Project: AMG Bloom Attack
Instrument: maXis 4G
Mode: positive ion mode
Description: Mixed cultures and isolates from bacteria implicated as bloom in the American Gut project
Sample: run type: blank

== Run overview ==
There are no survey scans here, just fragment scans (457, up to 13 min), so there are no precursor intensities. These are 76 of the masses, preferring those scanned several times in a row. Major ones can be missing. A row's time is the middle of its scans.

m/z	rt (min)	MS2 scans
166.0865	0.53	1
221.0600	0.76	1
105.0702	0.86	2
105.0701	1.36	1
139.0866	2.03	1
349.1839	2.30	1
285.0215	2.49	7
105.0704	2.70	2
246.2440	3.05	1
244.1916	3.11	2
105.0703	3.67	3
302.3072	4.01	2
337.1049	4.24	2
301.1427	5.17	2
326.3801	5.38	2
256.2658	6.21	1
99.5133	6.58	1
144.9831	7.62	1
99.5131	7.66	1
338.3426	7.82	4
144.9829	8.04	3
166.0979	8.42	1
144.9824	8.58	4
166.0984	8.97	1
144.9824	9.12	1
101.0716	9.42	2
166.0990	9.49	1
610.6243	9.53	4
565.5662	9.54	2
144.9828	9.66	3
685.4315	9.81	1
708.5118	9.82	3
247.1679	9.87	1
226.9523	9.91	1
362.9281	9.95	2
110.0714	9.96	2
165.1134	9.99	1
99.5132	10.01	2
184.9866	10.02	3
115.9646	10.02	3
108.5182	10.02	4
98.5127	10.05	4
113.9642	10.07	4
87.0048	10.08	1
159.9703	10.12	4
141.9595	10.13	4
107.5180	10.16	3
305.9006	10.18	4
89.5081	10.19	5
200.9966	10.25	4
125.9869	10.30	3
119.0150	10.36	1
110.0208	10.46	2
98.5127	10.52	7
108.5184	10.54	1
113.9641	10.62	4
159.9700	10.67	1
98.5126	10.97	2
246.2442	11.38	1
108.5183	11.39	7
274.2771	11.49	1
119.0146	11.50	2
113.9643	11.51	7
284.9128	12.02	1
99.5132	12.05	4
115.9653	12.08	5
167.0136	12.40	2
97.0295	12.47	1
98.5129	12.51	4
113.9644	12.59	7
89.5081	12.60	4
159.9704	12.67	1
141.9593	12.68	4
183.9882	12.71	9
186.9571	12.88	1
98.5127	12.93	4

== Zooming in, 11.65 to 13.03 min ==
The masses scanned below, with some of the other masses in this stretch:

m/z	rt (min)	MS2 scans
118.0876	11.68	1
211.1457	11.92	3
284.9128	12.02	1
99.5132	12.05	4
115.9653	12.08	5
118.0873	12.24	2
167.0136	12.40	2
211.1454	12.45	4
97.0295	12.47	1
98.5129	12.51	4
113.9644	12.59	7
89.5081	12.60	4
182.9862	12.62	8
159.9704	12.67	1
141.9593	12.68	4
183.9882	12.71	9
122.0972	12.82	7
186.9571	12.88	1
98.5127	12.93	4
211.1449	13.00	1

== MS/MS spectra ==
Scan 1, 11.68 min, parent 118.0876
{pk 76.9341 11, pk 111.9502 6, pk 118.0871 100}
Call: Composition C5H12NO2+; not identified further. This scan alone may not settle the call.

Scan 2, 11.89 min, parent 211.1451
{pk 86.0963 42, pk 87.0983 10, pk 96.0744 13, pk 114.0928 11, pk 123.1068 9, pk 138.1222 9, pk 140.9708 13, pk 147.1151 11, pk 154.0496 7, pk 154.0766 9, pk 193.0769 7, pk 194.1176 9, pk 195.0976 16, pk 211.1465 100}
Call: Mass differences fit NH3 to 194.1176.

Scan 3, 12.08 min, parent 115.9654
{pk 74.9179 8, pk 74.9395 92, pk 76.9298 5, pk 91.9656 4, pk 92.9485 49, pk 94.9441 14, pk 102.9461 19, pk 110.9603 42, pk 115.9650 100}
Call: Likely inorganic or metal-containing ion.

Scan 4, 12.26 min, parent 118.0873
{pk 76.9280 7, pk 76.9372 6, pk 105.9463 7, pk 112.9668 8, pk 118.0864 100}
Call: Ion formula probably C5H12NO2+. This scan alone may not settle the call.

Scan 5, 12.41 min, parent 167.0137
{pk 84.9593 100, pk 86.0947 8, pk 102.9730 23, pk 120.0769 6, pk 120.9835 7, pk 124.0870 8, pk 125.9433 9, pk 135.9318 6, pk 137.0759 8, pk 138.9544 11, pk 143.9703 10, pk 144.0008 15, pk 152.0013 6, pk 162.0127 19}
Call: Probably not a sample metabolite as such: calcium adduct ion, CaC5H7N2O2+. This scan alone may not settle the call.

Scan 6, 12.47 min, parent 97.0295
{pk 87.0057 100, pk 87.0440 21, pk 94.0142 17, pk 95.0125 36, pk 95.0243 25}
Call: Ion formula probably C5H5O2+. This scan alone may not settle the call.

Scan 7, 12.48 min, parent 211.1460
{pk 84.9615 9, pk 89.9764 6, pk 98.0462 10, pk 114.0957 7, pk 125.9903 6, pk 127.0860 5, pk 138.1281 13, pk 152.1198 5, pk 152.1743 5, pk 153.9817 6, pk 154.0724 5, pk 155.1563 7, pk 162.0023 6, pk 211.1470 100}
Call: No annotation.

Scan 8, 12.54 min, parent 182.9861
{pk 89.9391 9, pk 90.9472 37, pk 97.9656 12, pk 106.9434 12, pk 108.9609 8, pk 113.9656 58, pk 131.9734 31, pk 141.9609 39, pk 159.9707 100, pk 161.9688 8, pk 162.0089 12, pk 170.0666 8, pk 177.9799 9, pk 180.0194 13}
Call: Likely inorganic or metal-containing ion.

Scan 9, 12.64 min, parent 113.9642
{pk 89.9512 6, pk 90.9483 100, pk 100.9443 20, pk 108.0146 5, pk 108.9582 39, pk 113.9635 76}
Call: Probably not a sample metabolite as such: iron adduct ion, FeC2H4NO+.

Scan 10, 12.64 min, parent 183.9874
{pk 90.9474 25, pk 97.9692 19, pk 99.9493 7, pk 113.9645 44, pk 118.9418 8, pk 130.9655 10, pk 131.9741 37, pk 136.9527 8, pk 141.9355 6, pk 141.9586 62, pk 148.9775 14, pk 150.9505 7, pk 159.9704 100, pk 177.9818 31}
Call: Likely inorganic or metal-containing ion.

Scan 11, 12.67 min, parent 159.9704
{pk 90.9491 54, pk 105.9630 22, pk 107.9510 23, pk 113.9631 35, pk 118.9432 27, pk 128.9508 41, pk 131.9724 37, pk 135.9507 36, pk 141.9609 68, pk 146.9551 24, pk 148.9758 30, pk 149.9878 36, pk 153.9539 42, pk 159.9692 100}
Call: Likely inorganic or metal-containing ion. This scan alone may not settle the call.

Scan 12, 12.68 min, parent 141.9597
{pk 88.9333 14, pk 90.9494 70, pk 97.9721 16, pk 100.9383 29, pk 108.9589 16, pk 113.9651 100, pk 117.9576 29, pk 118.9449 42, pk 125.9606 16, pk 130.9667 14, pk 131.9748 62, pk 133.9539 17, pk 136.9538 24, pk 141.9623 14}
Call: Likely inorganic or metal-containing ion.

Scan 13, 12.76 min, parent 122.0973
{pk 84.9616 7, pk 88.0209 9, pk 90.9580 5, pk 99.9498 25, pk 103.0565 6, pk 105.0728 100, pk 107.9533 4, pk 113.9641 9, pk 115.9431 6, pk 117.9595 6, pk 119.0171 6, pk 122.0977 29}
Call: Composition C8H12N+; not identified further. This scan alone may not settle the call.

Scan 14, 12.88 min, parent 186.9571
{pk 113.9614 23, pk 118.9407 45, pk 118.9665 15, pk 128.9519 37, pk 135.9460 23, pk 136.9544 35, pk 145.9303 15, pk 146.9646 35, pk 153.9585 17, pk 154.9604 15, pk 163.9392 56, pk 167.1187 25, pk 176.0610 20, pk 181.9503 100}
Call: Likely inorganic or metal-containing ion. This scan alone may not settle the call.

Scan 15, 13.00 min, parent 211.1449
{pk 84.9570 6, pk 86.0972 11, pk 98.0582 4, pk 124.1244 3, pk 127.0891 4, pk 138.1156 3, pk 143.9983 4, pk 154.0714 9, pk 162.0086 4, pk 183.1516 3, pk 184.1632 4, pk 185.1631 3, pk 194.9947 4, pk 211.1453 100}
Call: Tentatively Cyclo(proline-leucine), CC(C)CC1NC(=O)C2CCCN2C1=O or a related isomer (C11H18N2O2, [M+H]+).

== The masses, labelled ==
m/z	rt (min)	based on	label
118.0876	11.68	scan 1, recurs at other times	probably C5H12NO2+ (perhaps background, or a peak's tail)
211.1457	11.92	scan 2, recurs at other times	no label (perhaps background, or a peak's tail)
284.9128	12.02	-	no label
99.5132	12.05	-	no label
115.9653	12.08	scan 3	probably an inorganic or metal-containing ion
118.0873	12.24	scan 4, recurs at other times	tentatively C5H12NO2+ (perhaps background, or a peak's tail)
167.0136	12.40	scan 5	probably a calcium adduct ion
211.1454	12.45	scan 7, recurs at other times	no label (perhaps background, or a peak's tail)
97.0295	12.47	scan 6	tentatively C5H5O2+
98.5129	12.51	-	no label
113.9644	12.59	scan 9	probably an iron adduct ion
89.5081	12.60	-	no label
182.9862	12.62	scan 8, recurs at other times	probably an inorganic or metal-containing ion (perhaps background, or a peak's tail)
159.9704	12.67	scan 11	probably an inorganic or metal-containing ion
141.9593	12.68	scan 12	probably an inorganic or metal-containing ion
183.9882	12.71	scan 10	probably an inorganic or metal-containing ion
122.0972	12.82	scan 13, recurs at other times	probably C8H12N+ (perhaps background, or a peak's tail)
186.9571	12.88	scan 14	probably an inorganic or metal-containing ion
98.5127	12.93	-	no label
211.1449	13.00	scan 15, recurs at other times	tentatively Cyclo(proline-leucine) or an isomer, C11H18N2O2 [M+H]+ (perhaps background, or a peak's tail)